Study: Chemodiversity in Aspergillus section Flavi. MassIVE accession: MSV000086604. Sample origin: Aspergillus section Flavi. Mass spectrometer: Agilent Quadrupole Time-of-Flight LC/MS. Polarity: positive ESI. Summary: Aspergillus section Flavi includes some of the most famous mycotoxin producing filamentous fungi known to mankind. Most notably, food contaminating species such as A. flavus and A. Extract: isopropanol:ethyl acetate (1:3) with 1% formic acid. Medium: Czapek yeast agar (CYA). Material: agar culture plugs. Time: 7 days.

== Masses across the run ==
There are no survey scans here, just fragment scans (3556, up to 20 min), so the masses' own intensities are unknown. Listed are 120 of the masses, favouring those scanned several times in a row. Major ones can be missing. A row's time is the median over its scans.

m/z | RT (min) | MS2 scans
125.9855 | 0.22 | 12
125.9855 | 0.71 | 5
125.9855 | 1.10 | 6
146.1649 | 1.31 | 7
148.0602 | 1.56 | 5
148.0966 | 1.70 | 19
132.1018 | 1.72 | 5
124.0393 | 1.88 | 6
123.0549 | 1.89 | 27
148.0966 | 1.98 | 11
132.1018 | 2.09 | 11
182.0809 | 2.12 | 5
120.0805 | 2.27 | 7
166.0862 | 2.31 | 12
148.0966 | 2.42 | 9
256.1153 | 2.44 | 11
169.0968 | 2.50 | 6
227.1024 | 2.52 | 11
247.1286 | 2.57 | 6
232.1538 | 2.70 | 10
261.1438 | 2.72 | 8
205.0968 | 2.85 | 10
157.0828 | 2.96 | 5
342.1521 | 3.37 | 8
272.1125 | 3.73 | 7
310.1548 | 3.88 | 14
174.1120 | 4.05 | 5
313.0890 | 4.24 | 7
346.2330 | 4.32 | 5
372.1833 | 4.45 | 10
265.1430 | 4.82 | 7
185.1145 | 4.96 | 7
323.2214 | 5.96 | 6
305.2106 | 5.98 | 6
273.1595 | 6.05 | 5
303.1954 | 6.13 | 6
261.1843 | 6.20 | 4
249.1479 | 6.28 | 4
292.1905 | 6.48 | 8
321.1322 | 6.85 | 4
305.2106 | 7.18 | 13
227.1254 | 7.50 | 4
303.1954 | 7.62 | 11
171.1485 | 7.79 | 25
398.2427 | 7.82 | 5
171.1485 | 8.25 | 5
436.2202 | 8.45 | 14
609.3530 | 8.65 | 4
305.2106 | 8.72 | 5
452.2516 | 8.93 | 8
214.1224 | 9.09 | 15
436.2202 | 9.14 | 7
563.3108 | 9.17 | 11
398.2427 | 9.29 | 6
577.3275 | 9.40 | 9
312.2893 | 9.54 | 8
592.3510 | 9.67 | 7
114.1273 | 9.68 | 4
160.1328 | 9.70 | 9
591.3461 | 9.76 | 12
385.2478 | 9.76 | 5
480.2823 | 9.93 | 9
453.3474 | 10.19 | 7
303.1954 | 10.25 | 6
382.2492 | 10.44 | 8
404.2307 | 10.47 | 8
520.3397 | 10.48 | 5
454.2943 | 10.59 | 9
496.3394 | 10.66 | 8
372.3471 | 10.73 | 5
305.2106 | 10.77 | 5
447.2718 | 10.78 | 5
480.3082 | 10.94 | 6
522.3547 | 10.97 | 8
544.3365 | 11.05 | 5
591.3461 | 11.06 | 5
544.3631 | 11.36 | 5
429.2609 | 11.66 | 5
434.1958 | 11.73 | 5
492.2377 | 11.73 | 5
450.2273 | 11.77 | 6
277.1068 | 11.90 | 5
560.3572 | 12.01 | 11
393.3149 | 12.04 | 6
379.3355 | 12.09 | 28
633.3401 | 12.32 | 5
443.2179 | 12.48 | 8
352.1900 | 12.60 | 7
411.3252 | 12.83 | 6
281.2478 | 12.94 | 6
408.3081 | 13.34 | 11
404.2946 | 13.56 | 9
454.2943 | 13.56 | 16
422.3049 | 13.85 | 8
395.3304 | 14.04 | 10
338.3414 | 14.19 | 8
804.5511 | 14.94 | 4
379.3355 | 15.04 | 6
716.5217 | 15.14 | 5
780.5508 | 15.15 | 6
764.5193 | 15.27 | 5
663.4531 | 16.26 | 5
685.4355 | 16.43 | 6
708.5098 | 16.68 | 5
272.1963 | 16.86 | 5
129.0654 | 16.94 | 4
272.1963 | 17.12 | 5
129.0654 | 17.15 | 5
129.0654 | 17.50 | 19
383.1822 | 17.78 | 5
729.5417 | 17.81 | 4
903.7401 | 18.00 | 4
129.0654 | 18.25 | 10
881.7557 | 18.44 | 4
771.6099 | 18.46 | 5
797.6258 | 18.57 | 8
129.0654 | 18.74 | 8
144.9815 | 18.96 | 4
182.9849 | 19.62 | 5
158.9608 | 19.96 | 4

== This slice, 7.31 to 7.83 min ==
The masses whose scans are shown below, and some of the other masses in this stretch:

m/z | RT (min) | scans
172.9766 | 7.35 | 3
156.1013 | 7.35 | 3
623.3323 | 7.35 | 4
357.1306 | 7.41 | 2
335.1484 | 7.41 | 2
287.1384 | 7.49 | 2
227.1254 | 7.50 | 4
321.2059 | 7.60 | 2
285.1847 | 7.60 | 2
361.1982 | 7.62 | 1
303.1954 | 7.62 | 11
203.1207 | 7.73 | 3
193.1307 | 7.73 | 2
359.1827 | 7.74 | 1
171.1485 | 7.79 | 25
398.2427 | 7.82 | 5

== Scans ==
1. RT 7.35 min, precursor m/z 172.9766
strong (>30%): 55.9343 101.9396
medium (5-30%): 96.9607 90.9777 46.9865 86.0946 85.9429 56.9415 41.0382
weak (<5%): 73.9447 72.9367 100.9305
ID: Reads as inorganic or metal-containing ion.

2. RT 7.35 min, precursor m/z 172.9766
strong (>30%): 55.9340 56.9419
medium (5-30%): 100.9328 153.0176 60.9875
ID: Reads as inorganic or metal-containing ion.

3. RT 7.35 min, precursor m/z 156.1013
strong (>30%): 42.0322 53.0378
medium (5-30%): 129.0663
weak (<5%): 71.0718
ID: Tentative composition C8H14NO2+. This scan alone may not settle the call. Much of the strong signal is not assigned to this ion.

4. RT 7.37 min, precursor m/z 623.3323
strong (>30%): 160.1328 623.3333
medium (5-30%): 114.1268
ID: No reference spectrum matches. Formula candidates: C35H47N2O8+ 0.19. Low-mass fragments fit 160.1328 C8H18NO2+, 114.1268 C7H16N+.

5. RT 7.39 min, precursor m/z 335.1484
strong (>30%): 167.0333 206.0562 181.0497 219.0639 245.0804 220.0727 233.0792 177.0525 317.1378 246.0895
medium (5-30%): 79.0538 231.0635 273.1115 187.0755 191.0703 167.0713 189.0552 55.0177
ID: Likely formula C18H22O6 ([M+H]+, ion C18H23O6+).
Ranked candidates for C18H22O6 [M+H]+: 7-(5,7-dimethoxy-4-oxochromen-2-yl)heptanoic acid, COc1cc(OC)c2c(=O)cc(CCCCCCC(=O)O)oc2c1, p=0.44; not listed, p=0.56
Peak formulas, by exact mass: 55.0177 C3H3O+; 79.0538 C6H7+; 167.0333 C8H7O4+; 181.0497 C9H9O4+; 187.0755 C12H11O2+; 191.0703 C11H11O3+; 206.0562 C11H10O4+•; 219.0639 C12H11O4+; 220.0727 C12H12O4+•; 245.0804 C14H13O4+ (C4H10O2 lost); 273.1115 C16H17O4+ (C2H6O2 lost); 317.1378 C18H21O5+ (H2O lost)

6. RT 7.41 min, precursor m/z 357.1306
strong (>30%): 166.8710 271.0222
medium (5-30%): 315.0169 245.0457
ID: Appears at about the same time as scan 5, and the two masses fit one molecule, C18H22O6, as [M+H]+ there and [M+Na]+ here. So this ion is probably C18H22NaO6+.

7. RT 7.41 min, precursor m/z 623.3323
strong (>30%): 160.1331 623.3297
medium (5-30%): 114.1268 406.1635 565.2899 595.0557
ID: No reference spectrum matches. Formula candidates: C35H47N2O8+ 0.18. Low-mass fragments fit 160.1331 C8H18NO2+.

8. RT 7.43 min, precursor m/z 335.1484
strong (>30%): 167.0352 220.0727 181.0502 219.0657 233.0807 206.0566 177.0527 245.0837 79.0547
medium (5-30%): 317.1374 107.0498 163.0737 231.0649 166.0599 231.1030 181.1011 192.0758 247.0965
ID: The ion is C18H23O6+. This scan alone may not settle the call.

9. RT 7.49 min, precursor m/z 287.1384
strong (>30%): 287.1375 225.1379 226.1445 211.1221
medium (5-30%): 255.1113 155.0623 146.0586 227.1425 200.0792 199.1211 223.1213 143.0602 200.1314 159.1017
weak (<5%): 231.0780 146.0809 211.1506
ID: Likely formula C16H18N2O3 ([M+H]+, ion C16H19N2O3+).

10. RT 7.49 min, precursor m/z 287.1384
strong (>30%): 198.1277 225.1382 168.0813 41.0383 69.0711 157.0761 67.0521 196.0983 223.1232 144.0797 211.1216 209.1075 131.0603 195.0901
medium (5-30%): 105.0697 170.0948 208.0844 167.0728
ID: Likely formula C16H18N2O3 ([M+H]+, ion C16H19N2O3+).
Peak formulas, by exact mass: 41.0383 C3H5+; 105.0697 C8H9+; 131.0603 C8H7N2+; 144.0797 C10H10N+; 157.0761 C10H9N2+; 167.0728 C12H9N+•; 168.0813 C12H10N+; 196.0983 C13H12N2+•; 198.1277 C14H16N+ (C2H3NO3 lost); 208.0844 C10H12N2O3+•; 209.1075 C14H13N2+ (C2H6O3 lost); 211.1216 C14H15N2+ (C2H4O3 lost); 223.1232 C15H15N2+ (CH2O2 + H2O lost); 225.1382 C15H17N2+ (CH2O3 lost)

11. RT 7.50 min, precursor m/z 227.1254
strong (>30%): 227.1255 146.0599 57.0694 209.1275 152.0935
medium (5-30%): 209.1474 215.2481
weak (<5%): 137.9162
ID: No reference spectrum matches. No formula scored well. Precursor loses C2H5NO2 to 152.0935. Low-mass fragments fit 57.0694 C4H9+.

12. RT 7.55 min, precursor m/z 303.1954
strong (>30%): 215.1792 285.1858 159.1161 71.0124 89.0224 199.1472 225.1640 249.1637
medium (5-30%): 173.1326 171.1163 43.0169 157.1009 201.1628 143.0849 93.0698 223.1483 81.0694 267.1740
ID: Likely formula C19H26O3 ([M+H]+, ion C19H27O3+).
Peak formulas, by exact mass: 43.0169 C2H3O+; 71.0124 C3H3O2+; 81.0694 C6H9+; 89.0224 C3H5O3+; 93.0698 C7H9+; 143.0849 C11H11+; 157.1009 C12H13+; 159.1161 C12H15+; 171.1163 C13H15+; 173.1326 C13H17+; 199.1472 C15H19+; 201.1628 C15H21+; 215.1792 C16H23+ (C3H4O3 lost); 223.1483 C17H19+; 225.1640 C17H21+ (C2H6O3 lost); 249.1637 C19H21+ (3 H2O lost); 267.1740 C19H23O+ (2 H2O lost)

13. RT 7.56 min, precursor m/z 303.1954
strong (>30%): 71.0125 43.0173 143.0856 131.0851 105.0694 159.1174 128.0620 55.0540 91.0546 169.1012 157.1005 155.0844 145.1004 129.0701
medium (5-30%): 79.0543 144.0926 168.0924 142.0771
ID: The ion is C19H27O3+.
Peak formulas, by exact mass: 43.0173 C2H3O+; 55.0540 C4H7+; 71.0125 C3H3O2+; 79.0543 C6H7+; 91.0546 C7H7+; 105.0694 C8H9+; 128.0620 C10H8+•; 129.0701 C10H9+; 131.0851 C10H11+; 142.0771 C11H10+•; 143.0856 C11H11+; 144.0926 C11H12+•; 145.1004 C11H13+; 155.0844 C12H11+; 157.1005 C12H13+; 168.0924 C13H12+•; 169.1012 C13H13+

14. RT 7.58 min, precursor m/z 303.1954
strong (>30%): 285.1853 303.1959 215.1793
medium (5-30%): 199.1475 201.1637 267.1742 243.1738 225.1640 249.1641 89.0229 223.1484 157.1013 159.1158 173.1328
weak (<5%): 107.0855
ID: The ion is C19H27O3+.
Peak formulas, by exact mass: 89.0229 C3H5O3+; 107.0855 C8H11+; 157.1013 C12H13+; 159.1158 C12H15+; 173.1328 C13H17+; 199.1475 C15H19+; 201.1637 C15H21+; 215.1793 C16H23+ (C3H4O3 lost); 223.1484 C17H19+; 225.1640 C17H21+ (C2H6O3 lost); 243.1738 C17H23O+ (C2H4O2 lost); 249.1641 C19H21+ (3 H2O lost); 267.1742 C19H23O+ (2 H2O lost); 285.1853 C19H25O2+ (H2O lost); 303.1959 C19H27O3+ (precursor)

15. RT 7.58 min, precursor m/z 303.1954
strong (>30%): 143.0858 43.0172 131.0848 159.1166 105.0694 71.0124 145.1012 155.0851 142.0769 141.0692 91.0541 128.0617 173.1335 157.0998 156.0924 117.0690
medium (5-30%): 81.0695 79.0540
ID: The ion is C19H27O3+.
Peak formulas, by exact mass: 43.0172 C2H3O+; 71.0124 C3H3O2+; 79.0540 C6H7+; 81.0695 C6H9+; 91.0541 C7H7+; 105.0694 C8H9+; 117.0690 C9H9+; 128.0617 C10H8+•; 131.0848 C10H11+; 141.0692 C11H9+; 142.0769 C11H10+•; 143.0858 C11H11+; 145.1012 C11H13+; 155.0851 C12H11+; 156.0924 C12H12+•; 157.0998 C12H13+; 159.1166 C12H15+

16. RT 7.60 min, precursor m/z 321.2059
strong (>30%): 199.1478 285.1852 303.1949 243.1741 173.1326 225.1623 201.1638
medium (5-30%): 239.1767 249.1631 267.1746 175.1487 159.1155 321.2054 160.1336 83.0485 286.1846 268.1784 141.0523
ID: Likely formula C19H28O4 ([M+H]+, ion C19H29O4+).
Ranked candidates: Monacolin J, CC1C=C2C=CC(C)C(CCC3CC(O)CC(=O)O3)C2C(O)C1 as [M+H]+, p=0.35; monacolin J acid, CC1C=C2C=CC(C)C(CCC(O)CC(O)CC(=O)O)C2C(O)C1 as [M+H-H2O]+, p=0.18; CC1C=C2C=C(O)C(C)C(CCC3CC(O)CC(=O)O3)C2CC1 as [M+H]+, p=0.05; not listed, p=0.42
Peak formulas, by exact mass: 83.0485 C5H7O+; 159.1155 C12H15+; 173.1326 C13H17+; 175.1487 C13H19+; 199.1478 C15H19+; 201.1638 C15H21+; 225.1623 C17H21+; 243.1741 C17H23O+ (C2H6O3 lost); 249.1631 C19H21+; 267.1746 C19H23O+ (3 H2O lost); 285.1852 C19H25O2+ (2 H2O lost); 303.1949 C19H27O3+ (H2O lost); 321.2054 C19H29O4+ (precursor)

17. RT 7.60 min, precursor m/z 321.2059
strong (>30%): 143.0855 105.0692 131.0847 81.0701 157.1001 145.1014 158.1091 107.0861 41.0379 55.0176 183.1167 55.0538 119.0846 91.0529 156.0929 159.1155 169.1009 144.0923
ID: Likely formula C19H28O4 ([M+H]+, ion C19H29O4+).
Ranked candidates for C19H28O4 [M+H]+: Monacolin J, CC1C=C2C=CC(C)C(CCC3CC(O)CC(=O)O3)C2C(O)C1, p=0.42; CC1C=C2C=C(O)C(C)C(CCC3CC(O)CC(=O)O3)C2CC1, p=0.12; CC1C=CC2=CC(O)CCC2C1CCCC1CC(O)CC(=O)O1, p=0.09; not listed, p=0.37
Peak formulas, by exact mass: 41.0379 C3H5+; 55.0176 C3H3O+; 55.0538 C4H7+; 81.0701 C6H9+; 105.0692 C8H9+; 107.0861 C8H11+; 119.0846 C9H11+; 131.0847 C10H11+; 143.0855 C11H11+; 144.0923 C11H12+•; 145.1014 C11H13+; 156.0929 C12H12+•; 157.1001 C12H13+; 158.1091 C12H14+•; 159.1155 C12H15+; 169.1009 C13H13+

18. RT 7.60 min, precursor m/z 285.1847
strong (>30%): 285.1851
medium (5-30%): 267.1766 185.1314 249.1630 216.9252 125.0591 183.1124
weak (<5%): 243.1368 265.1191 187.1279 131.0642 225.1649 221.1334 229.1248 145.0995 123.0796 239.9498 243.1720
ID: Elutes with scan 16, and together they fit one molecule, C19H28O4, as [M+H]+ there and [M+H-2H2O]+ here. So this ion is probably C19H25O2+.

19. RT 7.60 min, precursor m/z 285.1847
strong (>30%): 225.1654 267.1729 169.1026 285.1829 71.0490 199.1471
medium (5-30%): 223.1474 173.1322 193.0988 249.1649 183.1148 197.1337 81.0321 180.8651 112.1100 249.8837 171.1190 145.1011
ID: Appears at about the same time as scan 16, and the two masses fit one molecule, C19H28O4, as [M+H]+ there and [M+H-2H2O]+ here. The ion is then C19H25O2+.

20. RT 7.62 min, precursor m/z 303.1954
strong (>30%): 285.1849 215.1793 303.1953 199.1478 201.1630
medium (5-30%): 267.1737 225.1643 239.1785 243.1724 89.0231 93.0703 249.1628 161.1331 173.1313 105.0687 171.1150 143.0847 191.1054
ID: The ion is C19H27O3+.
Peak formulas, by exact mass: 89.0231 C3H5O3+; 93.0703 C7H9+; 105.0687 C8H9+; 143.0847 C11H11+; 173.1313 C13H17+; 191.1054 C12H15O2+; 199.1478 C15H19+; 201.1630 C15H21+; 215.1793 C16H23+ (C3H4O3 lost); 239.1785 C18H23+ (CH2O2 + H2O lost); 249.1628 C19H21+ (3 H2O lost); 267.1737 C19H23O+ (2 H2O lost); 285.1849 C19H25O2+ (H2O lost); 303.1953 C19H27O3+ (precursor)

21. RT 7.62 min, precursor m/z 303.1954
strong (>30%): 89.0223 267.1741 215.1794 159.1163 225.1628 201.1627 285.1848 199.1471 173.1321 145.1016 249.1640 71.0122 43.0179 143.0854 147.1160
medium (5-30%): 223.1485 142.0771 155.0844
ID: Likely formula C19H26O3 ([M+H]+, ion C19H27O3+).
Ranked candidates: CC1C=C2C=CC(C)C(CCC3CC(=O)CC(=O)O3)C2CC1 as [M+H]+ (in silico), p=0.10; Monacolin J, CC1C=C2C=CC(C)C(CCC3CC(O)CC(=O)O3)C2C(O)C1 as [M+H-H2O]+, p=0.03; not listed, p=0.87
Peak formulas, by exact mass: 43.0179 C2H3O+; 71.0122 C3H3O2+; 89.0223 C3H5O3+; 142.0771 C11H10+•; 143.0854 C11H11+; 145.1016 C11H13+; 147.1160 C11H15+; 155.0844 C12H11+; 159.1163 C12H15+; 173.1321 C13H17+; 199.1471 C15H19+; 201.1627 C15H21+; 215.1794 C16H23+ (C3H4O3 lost); 223.1485 C17H19+; 225.1628 C17H21+ (C2H6O3 lost); 249.1640 C19H21+ (3 H2O lost); 267.1741 C19H23O+ (2 H2O lost); 285.1848 C19H25O2+ (H2O lost)

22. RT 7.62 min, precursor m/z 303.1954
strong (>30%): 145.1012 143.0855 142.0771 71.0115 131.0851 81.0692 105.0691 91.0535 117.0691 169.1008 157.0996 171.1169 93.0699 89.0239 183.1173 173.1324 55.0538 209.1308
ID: Likely formula C19H26O3 ([M+H]+, ion C19H27O3+).
Peak formulas, by exact mass: 55.0538 C4H7+; 81.0692 C6H9+; 89.0239 C3H5O3+; 91.0535 C7H7+; 93.0699 C7H9+; 105.0691 C8H9+; 117.0691 C9H9+; 131.0851 C10H11+; 142.0771 C11H10+•; 143.0855 C11H11+; 145.1012 C11H13+; 169.1008 C13H13+; 171.1169 C13H15+; 173.1324 C13H17+; 183.1173 C14H15+

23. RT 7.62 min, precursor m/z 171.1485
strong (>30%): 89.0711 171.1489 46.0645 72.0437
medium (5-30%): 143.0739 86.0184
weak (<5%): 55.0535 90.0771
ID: Likely 3-Cyclohexyl-1,1-dimethylurea, CN(C)C(=O)NC1CCCCC1 (C9H18N2O, [M+H]+).
Ranked candidates for C9H18N2O [M+H]+: 3-Cyclohexyl-1,1-dimethylurea, CN(C)C(=O)NC1CCCCC1, p=0.73; not listed, p=0.27
Peak formulas, by exact mass: 46.0645 C2H8N+; 55.0535 C4H7+; 72.0437 C3H6NO+ (C6H13N lost); 89.0711 C3H9N2O+ (C6H10 lost); 171.1489 C9H19N2O+ (precursor)

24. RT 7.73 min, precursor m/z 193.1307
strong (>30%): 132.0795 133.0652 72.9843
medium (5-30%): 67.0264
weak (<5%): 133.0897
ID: Elutes with scan 23, and together they fit one molecule, C9H18N2O, as [M+H]+ there and [M+Na]+ here. That would make the ion C9H18N2NaO+.

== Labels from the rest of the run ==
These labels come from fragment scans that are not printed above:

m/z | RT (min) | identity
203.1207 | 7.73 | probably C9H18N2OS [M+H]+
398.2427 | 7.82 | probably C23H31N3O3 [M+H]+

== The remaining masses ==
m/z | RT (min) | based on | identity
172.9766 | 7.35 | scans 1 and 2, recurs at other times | probably an inorganic or metal-containing ion (perhaps background, or a peak's tail)
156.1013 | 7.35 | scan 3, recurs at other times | tentatively C8H14NO2+ (the spectrum may be mixed) (perhaps background, or a peak's tail)
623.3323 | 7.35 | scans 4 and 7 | unassigned
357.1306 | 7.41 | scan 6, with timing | probably [M+Na]+ of the molecule that gives 335.1484 (C18H22O6)
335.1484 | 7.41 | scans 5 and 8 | probably C18H22O6 [M+H]+
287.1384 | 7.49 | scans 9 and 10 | probably C16H18N2O3 [M+H]+
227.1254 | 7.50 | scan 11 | unassigned
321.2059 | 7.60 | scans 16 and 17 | probably C19H28O4 [M+H]+
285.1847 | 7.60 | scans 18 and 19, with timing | probably [M+H-2H2O]+ of the molecule that gives 321.2059 (C19H28O4)
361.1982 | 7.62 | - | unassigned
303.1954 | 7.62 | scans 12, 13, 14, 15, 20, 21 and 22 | probably C19H26O3 [M+H]+
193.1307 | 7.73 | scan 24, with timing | probably [M+Na]+ of the molecule that gives 171.1485 (likely 3-Cyclohexyl-1,1-dimethylurea)
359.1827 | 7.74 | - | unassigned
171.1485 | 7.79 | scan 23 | likely 3-Cyclohexyl-1,1-dimethylurea, C9H18N2O [M+H]+

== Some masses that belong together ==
- At 7.41 min, 2 masses probably come from one molecule, C18H22O6: 335.1484 [M+H]+ and 357.1306 [M+Na]+.
- At 7.60 min, 2 masses probably come from one molecule, C19H28O4: 321.2059 [M+H]+ and 285.1847 [M+H-2H2O]+.
- At 7.79 min, 2 masses probably come from one molecule, likely 3-Cyclohexyl-1,1-dimethylurea (C9H18N2O): 171.1485 [M+H]+ and 193.1307 [M+Na]+.